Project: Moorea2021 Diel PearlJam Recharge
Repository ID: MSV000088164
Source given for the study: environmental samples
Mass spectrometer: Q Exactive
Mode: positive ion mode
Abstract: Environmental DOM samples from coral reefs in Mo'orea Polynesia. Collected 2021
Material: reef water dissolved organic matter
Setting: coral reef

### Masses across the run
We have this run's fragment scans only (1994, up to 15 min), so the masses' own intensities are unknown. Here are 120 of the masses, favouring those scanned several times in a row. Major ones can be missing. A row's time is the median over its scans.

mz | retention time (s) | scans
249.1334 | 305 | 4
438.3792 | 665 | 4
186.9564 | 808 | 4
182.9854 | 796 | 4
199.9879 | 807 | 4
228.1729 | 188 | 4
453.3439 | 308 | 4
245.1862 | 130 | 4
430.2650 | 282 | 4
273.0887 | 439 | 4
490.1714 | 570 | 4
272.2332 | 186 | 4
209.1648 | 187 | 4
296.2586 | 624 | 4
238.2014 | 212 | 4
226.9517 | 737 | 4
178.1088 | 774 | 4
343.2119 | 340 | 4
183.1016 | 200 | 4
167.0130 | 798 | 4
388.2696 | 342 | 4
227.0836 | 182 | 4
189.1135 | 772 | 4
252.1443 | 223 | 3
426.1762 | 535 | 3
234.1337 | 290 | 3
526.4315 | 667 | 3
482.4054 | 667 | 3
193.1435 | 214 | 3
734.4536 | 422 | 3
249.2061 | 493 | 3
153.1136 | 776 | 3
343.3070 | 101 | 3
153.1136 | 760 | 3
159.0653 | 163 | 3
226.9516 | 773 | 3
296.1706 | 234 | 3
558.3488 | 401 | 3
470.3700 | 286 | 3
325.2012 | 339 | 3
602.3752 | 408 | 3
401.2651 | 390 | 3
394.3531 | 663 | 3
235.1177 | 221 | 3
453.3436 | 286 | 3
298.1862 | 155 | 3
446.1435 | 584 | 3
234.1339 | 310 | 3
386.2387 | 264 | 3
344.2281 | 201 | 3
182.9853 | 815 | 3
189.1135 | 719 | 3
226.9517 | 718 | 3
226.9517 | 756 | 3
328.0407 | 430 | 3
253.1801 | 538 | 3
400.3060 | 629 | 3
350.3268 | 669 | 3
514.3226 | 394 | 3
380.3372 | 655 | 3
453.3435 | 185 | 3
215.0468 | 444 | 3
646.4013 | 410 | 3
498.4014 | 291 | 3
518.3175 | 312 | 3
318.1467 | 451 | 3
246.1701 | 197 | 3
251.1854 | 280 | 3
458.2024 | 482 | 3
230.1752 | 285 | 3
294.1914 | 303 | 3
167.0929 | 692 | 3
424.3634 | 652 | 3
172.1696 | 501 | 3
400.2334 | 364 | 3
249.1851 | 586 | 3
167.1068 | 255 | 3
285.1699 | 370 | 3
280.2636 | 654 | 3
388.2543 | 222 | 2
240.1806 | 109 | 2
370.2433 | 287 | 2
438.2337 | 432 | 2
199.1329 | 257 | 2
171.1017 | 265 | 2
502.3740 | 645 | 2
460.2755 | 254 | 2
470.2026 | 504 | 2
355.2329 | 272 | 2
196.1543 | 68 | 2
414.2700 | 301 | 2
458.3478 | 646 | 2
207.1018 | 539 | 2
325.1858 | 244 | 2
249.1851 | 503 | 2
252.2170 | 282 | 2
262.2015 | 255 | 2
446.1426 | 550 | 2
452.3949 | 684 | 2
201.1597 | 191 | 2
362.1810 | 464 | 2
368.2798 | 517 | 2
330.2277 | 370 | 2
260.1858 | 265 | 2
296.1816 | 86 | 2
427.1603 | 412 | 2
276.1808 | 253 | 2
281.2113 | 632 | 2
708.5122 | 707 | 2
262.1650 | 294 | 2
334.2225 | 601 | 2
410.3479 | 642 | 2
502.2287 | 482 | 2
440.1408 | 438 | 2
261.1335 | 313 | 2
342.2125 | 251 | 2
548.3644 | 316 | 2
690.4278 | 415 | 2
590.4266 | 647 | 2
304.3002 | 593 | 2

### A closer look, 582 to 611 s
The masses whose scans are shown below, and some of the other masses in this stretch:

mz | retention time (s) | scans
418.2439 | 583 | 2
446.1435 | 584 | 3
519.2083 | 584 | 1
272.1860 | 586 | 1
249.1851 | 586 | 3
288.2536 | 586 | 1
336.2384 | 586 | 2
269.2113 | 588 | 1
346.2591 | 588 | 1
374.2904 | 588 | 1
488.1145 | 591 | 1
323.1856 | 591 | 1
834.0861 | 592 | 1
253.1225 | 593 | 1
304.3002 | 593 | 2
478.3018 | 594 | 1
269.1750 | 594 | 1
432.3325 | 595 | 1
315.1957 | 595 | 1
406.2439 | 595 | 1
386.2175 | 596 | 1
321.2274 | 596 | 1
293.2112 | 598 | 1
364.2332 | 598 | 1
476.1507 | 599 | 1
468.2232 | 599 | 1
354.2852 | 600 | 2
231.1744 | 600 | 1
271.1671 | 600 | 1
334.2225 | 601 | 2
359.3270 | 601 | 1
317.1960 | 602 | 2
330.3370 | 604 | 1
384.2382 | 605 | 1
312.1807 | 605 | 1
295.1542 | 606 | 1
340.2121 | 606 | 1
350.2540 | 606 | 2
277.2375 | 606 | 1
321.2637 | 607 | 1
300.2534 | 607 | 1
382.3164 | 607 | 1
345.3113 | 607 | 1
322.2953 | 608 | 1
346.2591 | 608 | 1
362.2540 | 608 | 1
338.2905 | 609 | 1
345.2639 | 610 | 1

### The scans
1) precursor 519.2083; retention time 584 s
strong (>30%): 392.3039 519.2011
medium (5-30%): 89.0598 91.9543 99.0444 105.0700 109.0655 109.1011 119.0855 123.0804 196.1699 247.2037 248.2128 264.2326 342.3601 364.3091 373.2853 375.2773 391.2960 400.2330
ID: Small ions: 123.0804 C8H11O+, 119.0855 C9H11+, 109.1011 C8H13+, 105.0700 C8H9+, 99.0444 C5H7O2+, 89.0598 C4H9O2+. No confident formula. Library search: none.

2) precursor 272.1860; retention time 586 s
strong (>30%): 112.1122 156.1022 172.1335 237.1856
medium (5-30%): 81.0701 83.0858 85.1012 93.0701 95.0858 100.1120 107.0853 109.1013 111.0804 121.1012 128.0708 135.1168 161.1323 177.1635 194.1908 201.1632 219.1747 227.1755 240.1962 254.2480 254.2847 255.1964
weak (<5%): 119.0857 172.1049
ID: Likely formula C14H25NO4 ([M+H]+, ion C14H26NO4+). Confidence 0.87.
Peak assignments: 81.0701 C6H9+ | 83.0858 C6H11+ | 85.1012 C6H13+ | 93.0701 C7H9+ | 95.0858 C7H11+ | 100.1120 C6H14N+ | 107.0853 C8H11+ | 109.1013 C8H13+ | 111.0804 C7H11O+ | 112.1122 C7H14N+ | 119.0857 C9H11+ | 121.1012 C9H13+ | 128.0708 C6H10NO2+ | 135.1168 C10H15+ | 156.1022 C8H14NO2+ | 161.1323 C12H17+ | 172.1335 C9H18NO2+ | 177.1635 C13H21+ (CH5NO4 lost) | 194.1908 C13H24N+ (CH2O4 lost)

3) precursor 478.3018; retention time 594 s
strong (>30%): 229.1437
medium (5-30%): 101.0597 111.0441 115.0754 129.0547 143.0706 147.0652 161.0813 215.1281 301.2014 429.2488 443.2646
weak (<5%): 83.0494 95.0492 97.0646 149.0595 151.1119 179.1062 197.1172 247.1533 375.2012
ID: Likely formula C23H40O9 ([M+NH4]+, ion C23H44NO9+). Confidence 0.98.
Peak assignments: 83.0494 C5H7O+ | 101.0597 C5H9O2+ | 111.0441 C6H7O2+ | 115.0754 C6H11O2+ | 129.0547 C6H9O3+ | 143.0706 C7H11O3+ | 147.0652 C6H11O4+ | 161.0813 C7H13O4+ | 215.1281 C11H19O4+ | 229.1437 C12H21O4+ | 301.2014 C16H29O5+ | 429.2488 C22H37O8+ | 443.2646 C23H39O8+ (H2O + NH3 lost)

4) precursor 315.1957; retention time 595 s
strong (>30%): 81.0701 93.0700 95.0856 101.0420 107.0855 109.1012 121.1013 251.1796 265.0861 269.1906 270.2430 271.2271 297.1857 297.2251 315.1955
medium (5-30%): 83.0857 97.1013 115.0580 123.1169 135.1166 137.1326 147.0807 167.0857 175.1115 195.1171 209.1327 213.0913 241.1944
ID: Ion formula C20H27O3+; adduct and structure open. Confidence 0.99.
Peak assignments: 81.0701 C6H9+ | 83.0857 C6H11+ | 93.0700 C7H9+ | 95.0856 C7H11+ | 97.1013 C7H13+ | 107.0855 C8H11+ | 109.1012 C8H13+ | 121.1013 C9H13+ | 123.1169 C9H15+ | 135.1166 C10H15+ | 137.1326 C10H17+ | 147.0807 C10H11O+ | 167.0857 C13H11+ | 175.1115 C12H15O+ | 195.1171 C15H15+ | 209.1327 C16H17+ | 213.0913 C14H13O2+ | 241.1944 C18H25+ (C2H2O3 lost) | 251.1796 C19H23+ (CH2O2 + H2O lost) | 269.1906 C19H25O+ (CH2O2 lost) | 297.1857 C20H25O2+ (H2O lost) | 315.1955 precursor
Candidates for C20H28O4 [M+H-H2O]+, with the chance of each: 0.06 CC(C)(O)c1ccc2c(c1)C(O)CC1C(C)(C(=O)O)CCCC21C | 0.05 C=C1C(=O)C23CCC4C(C)(C(=O)O)CCCC4(C)C2CCC1(O)C3 | 0.04 9-Hydroxy-15-oxokaur-16-en-19-oic acid, C=C1C(=O)C23CCC4C(C)(C(=O)O)CCCC4(C)C2(O)CCC1C3 | 0.85 not listed

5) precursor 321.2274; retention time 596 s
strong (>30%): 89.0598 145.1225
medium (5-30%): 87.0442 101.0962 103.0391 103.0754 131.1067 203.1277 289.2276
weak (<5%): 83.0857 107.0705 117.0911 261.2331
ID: Likely formula C16H32O6 ([M+H]+, ion C16H33O6+). Confidence 0.95.
Peak assignments: 87.0442 C4H7O2+ | 89.0598 C4H9O2+ | 101.0962 C6H13O+ | 103.0391 C4H7O3+ | 103.0754 C5H11O2+ | 131.1067 C7H15O2+ | 145.1225 C8H17O2+ | 203.1277 C10H19O4+

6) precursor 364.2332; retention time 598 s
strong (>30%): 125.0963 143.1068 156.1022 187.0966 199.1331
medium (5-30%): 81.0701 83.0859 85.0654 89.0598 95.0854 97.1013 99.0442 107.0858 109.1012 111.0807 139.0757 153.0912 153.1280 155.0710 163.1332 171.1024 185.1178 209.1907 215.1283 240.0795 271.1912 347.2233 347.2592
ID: Ion formula C17H34NO7+; adduct and structure open. Confidence 0.99.
Peak assignments: 81.0701 C6H9+ | 83.0859 C6H11+ | 85.0654 C5H9O+ | 89.0598 C4H9O2+ | 95.0854 C7H11+ | 97.1013 C7H13+ | 99.0442 C5H7O2+ | 107.0858 C8H11+ | 109.1012 C8H13+ | 111.0807 C7H11O+ | 125.0963 C8H13O+ | 139.0757 C8H11O2+ | 143.1068 C8H15O2+ | 153.0912 C9H13O2+ | 153.1280 C10H17O+ | 155.0710 C8H11O3+ | 156.1022 C8H14NO2+ | 163.1332 C8H19O3+ | 171.1024 C9H15O3+ | 185.1178 C10H17O3+ | 187.0966 C9H15O4+ | 199.1331 C11H19O3+ | 209.1907 C14H25O+ | 215.1283 C11H19O4+ | 271.1912 C15H27O4+ (C2H7NO3 lost)

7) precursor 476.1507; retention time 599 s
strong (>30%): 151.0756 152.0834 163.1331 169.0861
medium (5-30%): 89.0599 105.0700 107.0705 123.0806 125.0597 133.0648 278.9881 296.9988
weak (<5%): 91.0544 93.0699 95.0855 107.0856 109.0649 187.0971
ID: Small ions: 169.0861 C9H13O3+, 163.1331 C8H19O3+, 151.0756 C9H11O2+, 125.0597 C7H9O2+, 123.0806 C8H11O+, 107.0705 C4H11O3+, 105.0700 C8H9+, 89.0599 C4H9O2+. Formula candidates: C18H26N3O12+ 0.18; C30H22NO5+ 0.10. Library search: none.

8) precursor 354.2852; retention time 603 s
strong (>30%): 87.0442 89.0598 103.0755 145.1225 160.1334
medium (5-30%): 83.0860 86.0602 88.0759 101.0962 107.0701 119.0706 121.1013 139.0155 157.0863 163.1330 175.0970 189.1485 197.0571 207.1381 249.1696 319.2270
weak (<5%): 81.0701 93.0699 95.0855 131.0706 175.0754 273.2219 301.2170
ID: Tentative composition C17H40NO6+. Confidence 0.57.
Peak assignments: 83.0860 C6H11+ | 87.0442 C4H7O2+ | 89.0598 C4H9O2+ | 101.0962 C6H13O+ | 103.0755 C5H11O2+ | 107.0701 C4H11O3+ | 119.0706 C5H11O3+ | 121.1013 C9H13+ | 145.1225 C8H17O2+ | 157.0863 C8H13O3+ | 160.1334 C8H18NO2+ | 163.1330 C8H19O3+ | 175.0970 C8H15O4+ | 189.1485 C10H21O3+

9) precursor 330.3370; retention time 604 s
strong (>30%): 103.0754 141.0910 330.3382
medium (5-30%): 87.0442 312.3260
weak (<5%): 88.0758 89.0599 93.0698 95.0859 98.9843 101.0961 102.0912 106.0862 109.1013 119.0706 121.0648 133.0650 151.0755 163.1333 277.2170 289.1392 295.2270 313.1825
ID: Ion formula C20H44NO2+; adduct and structure open. Confidence 1.00.
Peak assignments: 87.0442 C4H7O2+ | 103.0754 C5H11O2+ | 312.3260 C20H42NO+ (H2O lost) | 330.3382 precursor
Candidates for C20H40O2 [M+NH4]+, with the chance of each: 0.39 eicosanoate, CCCCCCCCCCCCCCCCCCCC(=O)O | 0.61 not listed

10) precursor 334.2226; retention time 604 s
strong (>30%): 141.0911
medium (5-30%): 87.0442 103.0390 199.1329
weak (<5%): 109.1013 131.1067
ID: Tentative composition C16H32NO6+. A better scan would help confirm this. Confidence 0.82.
Peak assignments: 87.0442 C4H7O2+ | 103.0390 C4H7O3+ | 141.0911 C8H13O2+ | 199.1329 C11H19O3+

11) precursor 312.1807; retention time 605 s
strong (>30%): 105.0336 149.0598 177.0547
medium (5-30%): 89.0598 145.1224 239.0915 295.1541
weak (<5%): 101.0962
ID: Ion formula C16H26NO5+; adduct and structure open. Confidence 1.00.
Peak assignments: 89.0598 C4H9O2+ | 105.0336 C7H5O+ | 145.1224 C8H17O2+ | 149.0598 C9H9O2+ | 239.0915 C12H15O5+ (C4H11N lost) | 295.1541 C16H23O5+ (NH3 lost)

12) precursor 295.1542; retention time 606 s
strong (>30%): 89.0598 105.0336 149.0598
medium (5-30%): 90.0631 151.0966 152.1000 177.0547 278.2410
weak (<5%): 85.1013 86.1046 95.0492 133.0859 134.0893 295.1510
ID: [M+H]+ of C16H22O5; a weak lead is 2-(2-butoxyethoxy)ethyl 2-oxo-2-phenylacetate, CCCCOCCOCCOC(=O)C(=O)c1ccccc1 or something close to it. Confidence 0.51. Class: Benzene and substituted derivatives.
Peak assignments: 89.0598 C4H9O2+ | 105.0336 C7H5O+ | 133.0859 C6H13O3+ | 149.0598 C9H9O2+ | 151.0966 C6H15O4+ | 177.0547 C10H9O3+ | 295.1510 precursor
Candidates for C16H22O5 [M+H]+, with the chance of each: 0.35 2-(2-butoxyethoxy)ethyl 2-oxo-2-phenylacetate, CCCCOCCOCCOC(=O)C(=O)c1ccccc1 | 0.65 not listed

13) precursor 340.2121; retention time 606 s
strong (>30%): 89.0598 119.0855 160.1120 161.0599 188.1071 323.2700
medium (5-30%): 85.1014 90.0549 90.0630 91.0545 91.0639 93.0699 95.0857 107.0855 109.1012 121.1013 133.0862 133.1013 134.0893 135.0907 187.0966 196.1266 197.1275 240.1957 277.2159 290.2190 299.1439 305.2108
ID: Tentative composition C18H30NO5+. Confidence 0.72.
Peak assignments: 85.1014 C6H13+ | 91.0545 C7H7+ | 93.0699 C7H9+ | 95.0857 C7H11+ | 107.0855 C8H11+ | 109.1012 C8H13+ | 119.0855 C9H11+ | 121.1013 C9H13+ | 133.1013 C10H13+ | 160.1120 C11H14N+ | 161.0599 C10H9O2+ | 187.0966 C9H15O4+ | 240.1957 C14H26NO2+

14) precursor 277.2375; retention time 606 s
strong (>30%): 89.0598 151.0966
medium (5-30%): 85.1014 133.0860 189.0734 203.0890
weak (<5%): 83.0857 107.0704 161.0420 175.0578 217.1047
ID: [M+H]+ of C15H32O4, probably 2-[2-(2-nonoxyethoxy)ethoxy]ethanol, CCCCCCCCCOCCOCCOCCO. Confidence 0.73. Class: Organooxygen compounds.
Peak assignments: 85.1014 C6H13+ (piece *CCCCCC) | 107.0704 C4H11O3+ (piece *OCCOCCO) | 151.0966 C6H15O4+ (piece *OCCOCCOCCO)
Candidates for C15H32O4 [M+H]+, with the chance of each: 0.73 2-[2-(2-nonoxyethoxy)ethoxy]ethanol, CCCCCCCCCOCCOCCOCCO | 0.03 2-[2-[2-(2-methyloctoxy)ethoxy]ethoxy]ethanol, CCCCCCC(C)COCCOCCOCCO | 0.24 not listed

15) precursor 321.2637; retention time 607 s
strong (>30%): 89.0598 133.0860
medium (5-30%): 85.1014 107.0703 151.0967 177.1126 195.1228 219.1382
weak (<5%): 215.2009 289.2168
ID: [M+H]+ of C17H36O5; a weak lead is 2-[2-[2-(2-nonoxyethoxy)ethoxy]ethoxy]ethanol, CCCCCCCCCOCCOCCOCCOCCO or something close to it. Confidence 0.51.
Peak assignments: 85.1014 C6H13+ | 107.0703 C4H11O3+ | 151.0967 C6H15O4+ | 195.1228 C8H19O5+
Candidates for C17H36O5 [M+H]+, with the chance of each: 0.20 2-[2-[2-(2-nonoxyethoxy)ethoxy]ethoxy]ethanol, CCCCCCCCCOCCOCCOCCOCCO | 0.80 not listed

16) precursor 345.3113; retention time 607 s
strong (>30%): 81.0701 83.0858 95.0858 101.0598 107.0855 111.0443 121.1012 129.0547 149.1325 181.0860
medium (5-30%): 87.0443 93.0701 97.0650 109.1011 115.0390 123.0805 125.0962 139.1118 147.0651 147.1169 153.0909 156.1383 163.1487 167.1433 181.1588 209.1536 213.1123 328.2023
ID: Tentative composition C19H41N2O3+. This ion alone may not settle the call. Confidence 0.58.
Peak assignments: 81.0701 C6H9+ | 83.0858 C6H11+ | 87.0443 C4H7O2+ | 93.0701 C7H9+ | 95.0858 C7H11+ | 97.0650 C6H9O+ | 101.0598 C5H9O2+ | 107.0855 C8H11+ | 109.1011 C8H13+ | 111.0443 C6H7O2+ | 115.0390 C5H7O3+ | 121.1012 C9H13+ | 123.0805 C8H11O+ | 125.0962 C8H13O+ | 129.0547 C6H9O3+ | 139.1118 C9H15O+ | 147.1169 C11H15+ | 149.1325 C11H17+ | 153.0909 C9H13O2+ | 156.1383 C9H18NO+ | 163.1487 C12H19+ | 167.1433 C11H19O+ | 181.1588 C12H21O+

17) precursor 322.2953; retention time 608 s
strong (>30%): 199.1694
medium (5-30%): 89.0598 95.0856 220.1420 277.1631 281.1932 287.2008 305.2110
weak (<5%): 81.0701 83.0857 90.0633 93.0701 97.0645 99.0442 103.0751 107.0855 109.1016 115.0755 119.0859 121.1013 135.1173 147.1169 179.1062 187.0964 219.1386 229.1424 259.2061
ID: Small ions: 95.0856 C7H11+, 89.0598 C4H9O2+. No confident formula. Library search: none.

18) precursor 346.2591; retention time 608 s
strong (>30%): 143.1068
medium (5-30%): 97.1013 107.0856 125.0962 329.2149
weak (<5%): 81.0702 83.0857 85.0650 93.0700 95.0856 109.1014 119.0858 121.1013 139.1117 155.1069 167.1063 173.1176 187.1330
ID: Likely formula C18H32O5 ([M+NH4]+, ion C18H36NO5+). Confidence 0.82.
Peak assignments: 85.0650 C5H9O+ | 97.1013 C7H13+ | 107.0856 C8H11+ | 125.0962 C8H13O+ | 143.1068 C8H15O2+

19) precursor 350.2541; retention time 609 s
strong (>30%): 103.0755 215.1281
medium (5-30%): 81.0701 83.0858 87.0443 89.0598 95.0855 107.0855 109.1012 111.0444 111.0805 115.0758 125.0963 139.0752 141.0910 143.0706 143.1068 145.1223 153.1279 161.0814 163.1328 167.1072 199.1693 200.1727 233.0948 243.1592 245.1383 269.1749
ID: Tentative composition C17H36NO6+. Confidence 0.81.
Peak assignments: 81.0701 C6H9+ | 83.0858 C6H11+ | 87.0443 C4H7O2+ | 89.0598 C4H9O2+ | 95.0855 C7H11+ | 103.0755 C5H11O2+ | 107.0855 C8H11+ | 109.1012 C8H13+ | 111.0444 C6H7O2+ | 111.0805 C7H11O+ | 115.0758 C6H11O2+ | 125.0963 C8H13O+ | 139.0752 C8H11O2+ | 141.0910 C8H13O2+ | 143.0706 C7H11O3+ | 143.1068 C8H15O2+ | 145.1223 C8H17O2+ | 153.1279 C10H17O+ | 161.0814 C7H13O4+ | 163.1328 C8H19O3+ | 167.1072 C10H15O2+ | 199.1693 C12H23O2+ | 269.1749 C15H25O4+
Candidates for C17H32O6 [M+NH4]+, with the chance of each: 0.15 9-[2-(2-butoxyethoxy)ethoxy]-9-oxononanoic acid, CCCCOCCOCCOC(=O)CCCCCCCC(=O)O | 0.03 ditert-butyl nonanediperoxoate, CC(C)(C)OOC(=O)CCCCCCCC(=O)OOC(C)(C)C | 0.82 not listed

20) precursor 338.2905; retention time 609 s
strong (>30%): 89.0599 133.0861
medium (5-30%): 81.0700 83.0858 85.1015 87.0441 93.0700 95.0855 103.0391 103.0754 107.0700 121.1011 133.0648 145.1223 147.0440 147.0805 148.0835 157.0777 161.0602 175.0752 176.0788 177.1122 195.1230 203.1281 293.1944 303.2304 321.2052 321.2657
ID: Appears at about the same time as scan 15, and the two masses fit one molecule, C17H36O5, as [M+H]+ there and [M+NH4]+ here. Without that clue: Small ions: 133.0861 C6H13O3+, 121.1011 C9H13+, 107.0700 C4H11O3+, 103.0754 C5H11O2+, 103.0391 C4H7O3+, 95.0855 C7H11+, 93.0700 C7H9+, 89.0599 C4H9O2+, 87.0441 C4H7O2+, 85.1015 C6H13+, 83.0858 C6H11+, 81.0700 C6H9+. Possible markers: 133.0861 (polyethylene glycol unit), 89.0599 (polyethylene glycol unit). No confident formula. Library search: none.

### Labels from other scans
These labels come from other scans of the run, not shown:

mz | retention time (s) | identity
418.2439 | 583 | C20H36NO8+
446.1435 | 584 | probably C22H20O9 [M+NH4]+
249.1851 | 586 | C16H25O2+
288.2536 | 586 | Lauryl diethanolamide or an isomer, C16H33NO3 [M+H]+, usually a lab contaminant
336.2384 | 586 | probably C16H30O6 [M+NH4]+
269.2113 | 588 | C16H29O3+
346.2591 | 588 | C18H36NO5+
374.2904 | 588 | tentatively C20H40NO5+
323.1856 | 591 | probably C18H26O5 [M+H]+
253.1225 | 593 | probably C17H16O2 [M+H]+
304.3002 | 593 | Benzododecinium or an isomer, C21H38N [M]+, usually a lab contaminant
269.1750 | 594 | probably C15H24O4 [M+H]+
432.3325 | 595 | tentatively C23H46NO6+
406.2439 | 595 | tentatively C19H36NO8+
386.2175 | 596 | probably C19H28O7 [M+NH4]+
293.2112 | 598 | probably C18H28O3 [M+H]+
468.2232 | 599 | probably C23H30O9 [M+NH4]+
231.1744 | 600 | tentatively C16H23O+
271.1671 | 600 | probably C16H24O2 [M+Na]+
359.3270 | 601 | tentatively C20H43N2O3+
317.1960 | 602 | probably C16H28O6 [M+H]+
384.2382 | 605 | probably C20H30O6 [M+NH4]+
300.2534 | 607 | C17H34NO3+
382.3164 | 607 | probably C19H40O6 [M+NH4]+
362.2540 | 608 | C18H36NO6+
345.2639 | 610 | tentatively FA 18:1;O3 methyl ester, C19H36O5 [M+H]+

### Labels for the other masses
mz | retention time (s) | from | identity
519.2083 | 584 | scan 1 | no label
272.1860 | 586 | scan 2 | probably C14H25NO4 [M+H]+
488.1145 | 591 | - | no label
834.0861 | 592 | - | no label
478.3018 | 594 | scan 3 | probably C23H40O9 [M+NH4]+
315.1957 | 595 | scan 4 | C20H27O3+
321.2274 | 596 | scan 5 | probably C16H32O6 [M+H]+
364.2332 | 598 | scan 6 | C17H34NO7+
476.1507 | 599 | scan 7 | no label
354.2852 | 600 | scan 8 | tentatively C17H40NO6+
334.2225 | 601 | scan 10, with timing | probably [M+NH4]+ of the molecule that gives 317.1960 (C16H28O6)
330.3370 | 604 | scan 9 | C20H44NO2+
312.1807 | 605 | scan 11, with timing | probably [M+NH4]+ of the molecule that gives 295.1542 (C16H22O5)
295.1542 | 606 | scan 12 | tentatively 2-(2-butoxyethoxy)ethyl 2-oxo-2-phenylacetate or an isomer, C16H22O5 [M+H]+
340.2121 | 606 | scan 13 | tentatively C18H30NO5+
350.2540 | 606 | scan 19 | tentatively C17H36NO6+
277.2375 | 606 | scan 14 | likely 2-[2-(2-nonoxyethoxy)ethoxy]ethanol, C15H32O4 [M+H]+, usually a lab contaminant
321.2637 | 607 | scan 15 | tentatively 2-[2-[2-(2-nonoxyethoxy)ethoxy]ethoxy]ethanol or an isomer, C17H36O5 [M+H]+, usually a lab contaminant
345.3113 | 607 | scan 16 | tentatively C19H41N2O3+
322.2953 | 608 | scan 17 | no label
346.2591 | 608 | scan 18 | probably C18H32O5 [M+NH4]+
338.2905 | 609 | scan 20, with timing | probably [M+NH4]+ of the molecule that gives 321.2637 (C17H36O5), usually a lab contaminant

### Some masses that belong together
- At 602 s, 2 masses probably come from one molecule, C16H28O6: 317.1960 [M+H]+ and 334.2225 [M+NH4]+.
- At 606 s, 2 masses probably come from one molecule, tentatively 2-(2-butoxyethoxy)ethyl 2-oxo-2-phenylacetate or an isomer (C16H22O5): 295.1542 [M+H]+ and 312.1807 [M+NH4]+.
- At 607 s, 2 masses probably come from one molecule, tentatively 2-[2-[2-(2-nonoxyethoxy)ethoxy]ethoxy]ethanol or an isomer (C17H36O5), usually a lab contaminant: 321.2637 [M+H]+ and 338.2905 [M+NH4]+.